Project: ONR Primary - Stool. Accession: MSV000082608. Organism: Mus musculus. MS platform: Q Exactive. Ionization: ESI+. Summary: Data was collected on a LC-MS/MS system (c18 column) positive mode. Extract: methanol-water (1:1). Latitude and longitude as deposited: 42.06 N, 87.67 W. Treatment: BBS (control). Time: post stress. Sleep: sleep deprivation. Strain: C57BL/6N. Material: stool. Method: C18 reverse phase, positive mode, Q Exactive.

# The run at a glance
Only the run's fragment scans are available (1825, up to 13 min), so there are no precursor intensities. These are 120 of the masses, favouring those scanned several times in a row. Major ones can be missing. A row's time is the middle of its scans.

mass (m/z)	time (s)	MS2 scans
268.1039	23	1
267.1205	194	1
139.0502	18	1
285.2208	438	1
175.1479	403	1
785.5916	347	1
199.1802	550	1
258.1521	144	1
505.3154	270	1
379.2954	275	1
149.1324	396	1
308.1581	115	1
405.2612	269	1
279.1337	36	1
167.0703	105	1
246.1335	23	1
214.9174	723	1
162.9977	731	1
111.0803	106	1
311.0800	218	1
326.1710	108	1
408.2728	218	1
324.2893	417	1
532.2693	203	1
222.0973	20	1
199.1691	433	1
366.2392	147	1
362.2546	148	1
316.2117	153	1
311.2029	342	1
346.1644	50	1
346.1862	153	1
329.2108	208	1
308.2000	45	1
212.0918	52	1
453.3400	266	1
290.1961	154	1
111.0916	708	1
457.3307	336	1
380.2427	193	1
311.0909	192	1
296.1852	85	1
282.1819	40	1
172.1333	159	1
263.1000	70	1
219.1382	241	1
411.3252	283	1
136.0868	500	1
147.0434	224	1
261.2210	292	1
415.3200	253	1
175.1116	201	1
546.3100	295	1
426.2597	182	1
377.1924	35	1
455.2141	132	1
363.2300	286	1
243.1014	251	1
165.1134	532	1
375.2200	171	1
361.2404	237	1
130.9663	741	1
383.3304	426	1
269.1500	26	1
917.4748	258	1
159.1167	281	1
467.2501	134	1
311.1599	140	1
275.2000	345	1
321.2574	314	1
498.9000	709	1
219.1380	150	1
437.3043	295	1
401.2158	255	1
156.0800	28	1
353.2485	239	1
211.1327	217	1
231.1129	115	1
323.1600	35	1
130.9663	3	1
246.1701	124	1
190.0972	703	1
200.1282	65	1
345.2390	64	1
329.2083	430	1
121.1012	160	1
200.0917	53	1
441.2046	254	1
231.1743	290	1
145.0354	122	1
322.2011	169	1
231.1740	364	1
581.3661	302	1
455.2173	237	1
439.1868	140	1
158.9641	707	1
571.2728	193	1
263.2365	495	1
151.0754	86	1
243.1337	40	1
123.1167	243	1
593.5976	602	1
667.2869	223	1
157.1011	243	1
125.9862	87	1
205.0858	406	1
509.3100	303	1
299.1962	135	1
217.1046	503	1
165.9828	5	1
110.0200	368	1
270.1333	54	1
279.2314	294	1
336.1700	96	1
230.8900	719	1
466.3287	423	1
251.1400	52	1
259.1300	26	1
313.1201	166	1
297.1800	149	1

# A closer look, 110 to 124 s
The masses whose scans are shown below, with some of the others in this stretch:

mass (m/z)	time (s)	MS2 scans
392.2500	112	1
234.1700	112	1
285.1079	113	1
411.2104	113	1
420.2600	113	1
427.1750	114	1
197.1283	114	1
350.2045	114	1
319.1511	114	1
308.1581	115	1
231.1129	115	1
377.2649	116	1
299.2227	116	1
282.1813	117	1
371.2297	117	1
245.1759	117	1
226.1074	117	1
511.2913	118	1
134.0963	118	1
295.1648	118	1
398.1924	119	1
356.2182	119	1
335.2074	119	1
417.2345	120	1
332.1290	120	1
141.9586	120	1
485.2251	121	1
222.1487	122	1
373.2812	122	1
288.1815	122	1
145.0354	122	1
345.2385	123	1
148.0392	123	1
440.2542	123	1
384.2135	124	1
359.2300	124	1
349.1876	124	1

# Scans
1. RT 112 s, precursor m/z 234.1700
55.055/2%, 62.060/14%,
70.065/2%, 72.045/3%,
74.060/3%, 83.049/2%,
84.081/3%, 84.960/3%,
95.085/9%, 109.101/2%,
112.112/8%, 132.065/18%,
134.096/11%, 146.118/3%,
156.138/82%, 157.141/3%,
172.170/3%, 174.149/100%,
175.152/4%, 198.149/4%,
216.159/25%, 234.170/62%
C11H24NO4+; most likely C11H23NO4 as [M+H]+. No structure assigned.
Structure candidates for C11H23NO4 [M+H]+, most likely first:
CCCCCC(O)C(CC(=O)O)NCCO (in silico): 10%
other: 90%
Assigned peaks:
62.060: C2H8NO+
95.085: C7H11+
112.112: C7H14N+
132.065: C5H10NO3+
134.096: C9H12N+
156.138: C9H18NO+
174.149: C9H20NO2+
216.159: C11H22NO3+
234.170: precursor

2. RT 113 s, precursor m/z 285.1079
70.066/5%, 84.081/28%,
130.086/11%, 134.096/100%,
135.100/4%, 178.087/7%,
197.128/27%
Ion C12H17N2O6+; neutral C12H16N2O6, RDBE 6; structure open.
Assigned peaks:
70.066: C4H8N+
84.081: C5H10N+
130.086: C6H12NO2+
134.096: C9H12N+
178.087: C10H12NO2+
197.128: C10H17N2O2+

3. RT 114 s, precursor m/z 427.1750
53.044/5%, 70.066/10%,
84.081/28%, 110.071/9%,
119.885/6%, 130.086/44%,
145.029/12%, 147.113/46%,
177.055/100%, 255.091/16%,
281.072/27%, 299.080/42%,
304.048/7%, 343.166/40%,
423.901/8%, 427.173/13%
Formula candidates: C17H27N6O5S+, score 0.12. Small ions: 147.113 C6H15N2O2+, 130.086 C6H12NO2+, 110.071 C5H8N3+, 84.081 C5H10N+, 70.066 C4H8N+. Often a marker: 84.081 (lysine or pipecolate immonium); isomers are possible.

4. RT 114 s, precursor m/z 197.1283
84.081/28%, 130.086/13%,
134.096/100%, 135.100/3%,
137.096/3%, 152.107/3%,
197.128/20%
The ion is C10H17N2O2+. Likely class: Carboxylic acids and derivatives.
Assigned peaks:
84.081: C5H10N+
130.086: C6H12NO2+
134.096: C9H12N+
197.128: precursor

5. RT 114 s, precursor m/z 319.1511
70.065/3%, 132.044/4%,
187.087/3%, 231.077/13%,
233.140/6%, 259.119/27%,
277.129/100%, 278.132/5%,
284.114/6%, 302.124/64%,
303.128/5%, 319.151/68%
Best ion formula, uncertain: C14H19N6O3+.
Assigned peaks:
132.044: C8H6NO+
231.077: C12H11N2O3+
233.140: C12H17N4O+
259.119: C13H15N4O2+
277.129: C13H17N4O3+
284.114: C14H14N5O2+
302.124: C14H16N5O3+
319.151: precursor

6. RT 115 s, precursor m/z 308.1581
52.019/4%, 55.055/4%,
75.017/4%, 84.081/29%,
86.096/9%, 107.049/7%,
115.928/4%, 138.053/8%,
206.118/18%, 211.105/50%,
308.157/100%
Best ion formula, uncertain: C13H23N3NaO4+.
Structure candidates for C13H23N3O4 [M+Na]+, most likely first:
CC(C)CC(N)C(=O)NCC(=O)N1CCCC1C(=O)O: 9%
Val-Ala-Pro, CC(NC(=O)C(N)C(C)C)C(=O)N1CCCC1C(=O)O: 9%
CNC(C(=O)NCC(=O)N1CCCC1C(=O)O)C(C)C (in silico): 4%
Gly-Leu-Pro, CC(C)CC(NC(=O)CN)C(=O)N1CCCC1C(=O)O: 4%
Ala-Val-Pro, CC(N)C(=O)NC(C(=O)N1CCCC1C(=O)O)C(C)C: 4%
other: 70%
Assigned peaks:
55.055: C4H7+
84.081: C5H10N+
86.096: C5H12N+
107.049: C7H7O+
138.053: C5H9NNaO2+
206.118: C12H16NO2+
211.105: C8H16N2NaO3+
308.157: precursor

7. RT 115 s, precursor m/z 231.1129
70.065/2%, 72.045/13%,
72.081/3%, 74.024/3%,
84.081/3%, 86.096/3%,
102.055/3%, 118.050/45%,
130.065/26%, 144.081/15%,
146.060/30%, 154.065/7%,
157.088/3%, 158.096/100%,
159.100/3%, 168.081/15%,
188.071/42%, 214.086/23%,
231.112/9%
[M+H]+ of C13H14N2O2, probably Tetrahydroharman-3-carboxylic acid, CC1NC(C(=O)O)Cc2c1[nH]c1ccccc21. Likely class: Harmala alkaloids.
Structure candidates for C13H14N2O2 [M+H]+, most likely first:
Tetrahydroharman-3-carboxylic acid, CC1NC(C(=O)O)Cc2c1[nH]c1ccccc21: 86%
other: 14%
Assigned peaks:
72.045: C3H6NO+
130.065: C9H8N+ indolylmethyl (quinolinium)
144.081: C10H10N+
146.060: C9H8NO+
154.065: C11H8N+
158.096: C11H12N+
168.081: C12H10N+
188.071: C11H10NO2+
214.086: C13H12NO2+
231.112: precursor

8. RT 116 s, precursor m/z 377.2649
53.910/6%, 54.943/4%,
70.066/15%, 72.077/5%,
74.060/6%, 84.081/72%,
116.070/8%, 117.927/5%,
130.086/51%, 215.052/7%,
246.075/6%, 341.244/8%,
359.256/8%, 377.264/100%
Formula candidates: C18H37N2O6+, score 0.56. Top candidate: [M+H]+ of C18H36N2O6. If C18H37N2O6+: assigned ions: 341.244 C18H33N2O4+, 130.086 C6H12NO2+, 116.070 C5H10NO2+, 84.081 C5H10N+, 74.060 C3H8NO+, 70.066 C4H8N+. Neutral losses: 2 H2O to 341.244.

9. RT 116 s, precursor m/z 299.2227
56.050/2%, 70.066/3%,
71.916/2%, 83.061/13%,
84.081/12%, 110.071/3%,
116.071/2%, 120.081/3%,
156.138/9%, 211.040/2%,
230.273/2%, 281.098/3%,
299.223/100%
Small ions: 120.081 C8H10N+, 110.071 C5H8N3+, 84.081 C5H10N+, 83.061 C4H7N2+, 70.066 C4H8N+, 56.050 C3H6N+. Often a marker: 120.081 (phenylalanine immonium), 110.071 (histidine immonium), 84.081 (lysine or pipecolate immonium); isomers are possible.

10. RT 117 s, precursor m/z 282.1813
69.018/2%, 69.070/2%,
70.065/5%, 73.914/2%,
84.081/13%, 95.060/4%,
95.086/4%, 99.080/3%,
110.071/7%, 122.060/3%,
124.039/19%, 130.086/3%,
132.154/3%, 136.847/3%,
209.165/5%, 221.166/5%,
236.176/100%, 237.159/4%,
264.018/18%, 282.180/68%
C14H24N3O3+ fits the precursor's mass; [M+H]+ of C14H23N3O3. Structure not assigned.
Assigned peaks:
70.065: C4H8N+
84.081: C5H10N+
110.071: C5H8N3+
124.039: C6H6NO2+
209.165: C12H21N2O+
221.166: C13H21N2O+
236.176: C13H22N3O+
282.180: precursor

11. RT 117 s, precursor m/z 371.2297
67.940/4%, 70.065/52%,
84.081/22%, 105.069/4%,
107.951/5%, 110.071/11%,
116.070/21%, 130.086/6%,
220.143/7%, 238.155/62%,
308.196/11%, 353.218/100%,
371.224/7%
Best ion formula, uncertain: C17H31N4O5+. A better scan would help confirm this.
Structure candidates, most likely first:
Glu-Lys-Leu, CC(C)CC(NC(=O)C(CCCCN)NC(=O)C(N)CCC(=O)O)C(=O)O as [M+H-H2O]+: 4%
CC(C)CC(NC(=O)C(CCCCN)NC(=O)C1CCC(=O)N1)C(=O)O as [M+H]+ (in silico): 3%
Glu-Lys-Ile, CCC(C)C(NC(=O)C(CCCCN)NC(=O)C(N)CCC(=O)O)C(=O)O as [M+H-H2O]+: 3%
other: 90%
Assigned peaks:
70.065: C4H8N+
84.081: C5H10N+
105.069: C8H9+
110.071: C5H8N3+
116.070: C5H10NO2+
130.086: C6H12NO2+
238.155: C12H20N3O2+
308.196: C16H26N3O3+
353.218: C17H29N4O4+

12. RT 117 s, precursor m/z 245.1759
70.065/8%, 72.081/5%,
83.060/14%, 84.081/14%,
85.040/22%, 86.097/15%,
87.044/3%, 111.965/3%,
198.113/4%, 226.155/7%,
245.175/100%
Best ion formula, uncertain: C14H21N4+. A better scan would help confirm this.
Assigned peaks:
70.065: C4H8N+
72.081: C4H10N+
83.060: C4H7N2+
84.081: C5H10N+
86.097: C5H12N+
245.175: precursor

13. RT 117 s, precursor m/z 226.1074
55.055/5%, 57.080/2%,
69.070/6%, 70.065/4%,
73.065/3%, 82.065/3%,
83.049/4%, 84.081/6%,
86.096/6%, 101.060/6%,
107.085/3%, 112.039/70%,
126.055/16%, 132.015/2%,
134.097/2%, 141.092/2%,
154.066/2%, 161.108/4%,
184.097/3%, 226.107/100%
Best ion formula, uncertain: C11H16NO4+.
Assigned peaks:
55.055: C4H7+
69.070: C5H9+
70.065: C4H8N+
73.065: C4H9O+
82.065: C5H8N+
83.049: C5H7O+
84.081: C5H10N+
86.096: C5H12N+
101.060: C5H9O2+
112.039: C5H6NO2+
126.055: C6H8NO2+
184.097: C9H14NO3+
226.107: precursor

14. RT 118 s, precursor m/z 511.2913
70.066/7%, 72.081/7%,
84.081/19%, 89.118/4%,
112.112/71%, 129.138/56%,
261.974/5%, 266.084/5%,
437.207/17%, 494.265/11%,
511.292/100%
Formula candidates: C28H39N4O5+, score 0.76. If C28H39N4O5+: fragments: 494.265 C28H36N3O5+, 437.207 C25H29N2O5+, 129.138 C7H17N2+, 112.112 C7H14N+, 84.081 C5H10N+, 72.081 C4H10N+, 70.066 C4H8N+. Neutral losses: NH3 to 494.265.

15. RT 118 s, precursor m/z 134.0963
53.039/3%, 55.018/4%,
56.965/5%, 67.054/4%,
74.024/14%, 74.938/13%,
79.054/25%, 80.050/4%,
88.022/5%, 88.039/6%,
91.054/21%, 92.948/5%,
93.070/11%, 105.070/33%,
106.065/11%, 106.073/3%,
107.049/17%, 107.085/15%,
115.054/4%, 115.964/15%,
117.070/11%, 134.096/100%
The ion is C9H12N+. Possibly formed in the source.
Assigned peaks:
53.039: C4H5+
67.054: C5H7+
79.054: C6H7+
80.050: C5H6N+
91.054: C7H7+
93.070: C7H9+
105.070: C8H9+
106.065: C7H8N+
107.085: C8H11+
117.070: C9H9+
134.096: precursor

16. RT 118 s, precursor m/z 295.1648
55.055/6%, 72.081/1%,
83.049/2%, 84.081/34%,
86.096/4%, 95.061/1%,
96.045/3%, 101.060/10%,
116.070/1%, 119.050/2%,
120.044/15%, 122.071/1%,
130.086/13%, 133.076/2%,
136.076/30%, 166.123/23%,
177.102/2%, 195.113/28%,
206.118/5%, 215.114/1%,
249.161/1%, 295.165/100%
The ion is C15H23N2O4+. Likely class: Carboxylic acids and derivatives.
Structure candidates for C15H22N2O4 [M+H]+, most likely first:
2-(6-aminohexanoylamino)-3-(4-hydroxyphenyl)propanoic acid, NCCCCCC(=O)NC(Cc1ccc(O)cc1)C(=O)O: 12%
other: 88%
Assigned peaks:
55.055: C4H7+
83.049: C5H7O+
84.081: C5H10N+
86.096: C5H12N+
96.045: C5H6NO+
101.060: C5H9O2+
116.070: C5H10NO2+
119.050: C8H7O+
120.044: C7H6NO+
130.086: C6H12NO2+
133.076: C8H9N2+
136.076: C8H10NO+
166.123: C10H16NO+
177.102: C10H13N2O+
195.113: C10H15N2O2+
206.118: C12H16NO2+
249.161: C14H21N2O2+
295.165: precursor

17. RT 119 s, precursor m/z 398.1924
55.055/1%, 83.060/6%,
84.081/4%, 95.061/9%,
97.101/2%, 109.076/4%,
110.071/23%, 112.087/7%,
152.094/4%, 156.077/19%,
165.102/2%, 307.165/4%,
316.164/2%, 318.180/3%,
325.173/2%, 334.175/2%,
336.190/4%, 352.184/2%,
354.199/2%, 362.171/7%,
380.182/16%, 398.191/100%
C18H28N3O7+; most likely C18H27N3O7 as [M+H]+. No structure assigned. A better scan would help confirm this.
Assigned peaks:
55.055: C4H7+
83.060: C4H7N2+
84.081: C5H10N+
95.061: C5H7N2+
97.101: C7H13+
109.076: C6H9N2+
110.071: C5H8N3+
112.087: C5H10N3+
152.094: C8H12N2O+•
156.077: C6H10N3O2+
165.102: C9H13N2O+
307.165: C16H23N2O4+
318.180: C17H24N3O3+
334.175: C17H24N3O4+
362.171: C18H24N3O5+
380.182: C18H26N3O6+
398.191: precursor

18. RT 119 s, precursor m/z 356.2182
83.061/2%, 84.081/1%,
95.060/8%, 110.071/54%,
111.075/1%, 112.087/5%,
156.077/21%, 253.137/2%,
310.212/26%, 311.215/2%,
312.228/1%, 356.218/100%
C17H30N3O5+; most likely C17H29N3O5 as [M+H]+. No structure assigned. Likely class: Carboxylic acids and derivatives.
Assigned peaks:
95.060: C5H7N2+
110.071: C5H8N3+
112.087: C5H10N3+
156.077: C6H10N3O2+
310.212: C16H28N3O3+
356.218: precursor

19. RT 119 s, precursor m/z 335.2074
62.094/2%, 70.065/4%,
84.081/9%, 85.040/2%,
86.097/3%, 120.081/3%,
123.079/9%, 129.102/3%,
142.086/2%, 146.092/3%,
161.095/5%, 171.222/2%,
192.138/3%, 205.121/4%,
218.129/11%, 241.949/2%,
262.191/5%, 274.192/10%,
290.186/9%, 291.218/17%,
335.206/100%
C17H27N4O3+; most likely C17H26N4O3 as [M+H]+. No structure assigned. A better scan would help confirm this.
Assigned peaks:
70.065: C4H8N+
84.081: C5H10N+
85.040: C3H5N2O+
86.097: C5H12N+
120.081: C8H10N+
123.079: C6H9N3+•
129.102: C6H13N2O+
142.086: C7H12NO2+
146.092: C5H12N3O2+
161.095: C9H11N3+•
192.138: C12H18NO+
205.121: C11H15N3O+•
218.129: C12H16N3O+
262.191: C15H24N3O+
274.192: C16H24N3O+
290.186: C16H24N3O2+
291.218: C16H27N4O+
335.206: precursor

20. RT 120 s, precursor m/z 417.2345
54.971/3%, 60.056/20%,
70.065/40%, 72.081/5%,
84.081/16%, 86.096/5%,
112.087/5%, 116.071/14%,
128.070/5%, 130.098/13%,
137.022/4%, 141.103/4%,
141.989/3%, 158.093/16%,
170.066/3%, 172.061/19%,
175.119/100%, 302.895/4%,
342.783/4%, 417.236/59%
C18H33N4O7+; most likely C18H32N4O7 as [M+H]+. No structure assigned. A better scan would help confirm this.
Assigned peaks:
70.065: C4H8N+
72.081: C4H10N+
84.081: C5H10N+
86.096: C5H12N+
112.087: C5H10N3+
116.071: C5H10NO2+
128.070: C6H10NO2+
130.098: C5H12N3O+
137.022: C7H5O3+
158.093: C6H12N3O2+
172.061: C7H10NO4+
175.119: C6H15N4O2+
417.236: precursor

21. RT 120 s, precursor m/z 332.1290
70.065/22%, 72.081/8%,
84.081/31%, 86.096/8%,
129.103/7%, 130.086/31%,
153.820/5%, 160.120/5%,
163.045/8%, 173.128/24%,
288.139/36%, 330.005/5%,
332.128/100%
Best ion formula, uncertain: C16H23NNaO3S+. Another ion of the same compound would help confirm this.
Assigned peaks:
70.065: C4H8N+
72.081: C4H10N+
84.081: C5H10N+
86.096: C5H12N+
130.086: C6H12NO2+
163.045: C9H9NS+•
288.139: C15H23NNaOS+
332.128: precursor

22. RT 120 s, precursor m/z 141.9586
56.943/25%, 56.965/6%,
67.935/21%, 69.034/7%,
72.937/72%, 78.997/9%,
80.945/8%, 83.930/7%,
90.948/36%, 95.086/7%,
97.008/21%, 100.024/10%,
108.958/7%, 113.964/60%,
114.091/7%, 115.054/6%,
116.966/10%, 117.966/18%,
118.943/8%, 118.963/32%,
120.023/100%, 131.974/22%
Likely inorganic or metal-containing ion.

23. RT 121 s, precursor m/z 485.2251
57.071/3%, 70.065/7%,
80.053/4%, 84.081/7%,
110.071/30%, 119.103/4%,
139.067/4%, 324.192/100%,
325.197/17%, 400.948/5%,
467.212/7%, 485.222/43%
Small ions: 110.071 C5H8N3+, 84.081 C5H10N+, 70.065 C4H8N+. Often a marker: 110.071 (histidine immonium); isomers are possible.

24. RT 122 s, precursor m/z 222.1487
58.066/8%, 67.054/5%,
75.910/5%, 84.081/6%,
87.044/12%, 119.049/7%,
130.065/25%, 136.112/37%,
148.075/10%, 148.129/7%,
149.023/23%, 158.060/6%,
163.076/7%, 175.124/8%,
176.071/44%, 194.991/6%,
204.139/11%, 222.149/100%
Best ion formula, uncertain: C13H20NO2+.

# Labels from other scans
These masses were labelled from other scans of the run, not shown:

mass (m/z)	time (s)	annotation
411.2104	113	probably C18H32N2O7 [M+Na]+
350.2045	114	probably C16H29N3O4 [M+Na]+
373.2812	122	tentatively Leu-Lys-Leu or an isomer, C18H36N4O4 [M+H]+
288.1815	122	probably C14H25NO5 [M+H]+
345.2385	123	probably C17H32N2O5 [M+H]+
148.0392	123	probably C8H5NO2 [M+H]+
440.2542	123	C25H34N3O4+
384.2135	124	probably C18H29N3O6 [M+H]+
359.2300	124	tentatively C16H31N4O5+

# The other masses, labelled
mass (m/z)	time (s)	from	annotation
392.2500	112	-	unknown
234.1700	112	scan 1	probably C11H23NO4 [M+H]+
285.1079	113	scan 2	C12H17N2O6+
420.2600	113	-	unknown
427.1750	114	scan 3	unknown
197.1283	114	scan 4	C10H17N2O2+
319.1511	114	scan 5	tentatively C14H19N6O3+
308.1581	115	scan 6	tentatively C13H23N3NaO4+
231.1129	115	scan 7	likely Tetrahydroharman-3-carboxylic acid, C13H14N2O2 [M+H]+
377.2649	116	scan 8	unknown
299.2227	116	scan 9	unknown
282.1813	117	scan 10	probably C14H23N3O3 [M+H]+
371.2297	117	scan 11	tentatively C17H31N4O5+
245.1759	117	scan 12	tentatively C14H21N4+
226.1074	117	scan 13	tentatively C11H16NO4+
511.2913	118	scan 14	unknown
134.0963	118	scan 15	C9H12N+
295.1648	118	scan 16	C15H23N2O4+
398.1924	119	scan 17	probably C18H27N3O7 [M+H]+
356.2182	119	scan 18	probably C17H29N3O5 [M+H]+
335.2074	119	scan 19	probably C17H26N4O3 [M+H]+
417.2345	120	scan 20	probably C18H32N4O7 [M+H]+
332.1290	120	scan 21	tentatively C16H23NNaO3S+
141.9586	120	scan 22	probably an inorganic or metal-containing ion
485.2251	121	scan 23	unknown
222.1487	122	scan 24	tentatively C13H20NO2+
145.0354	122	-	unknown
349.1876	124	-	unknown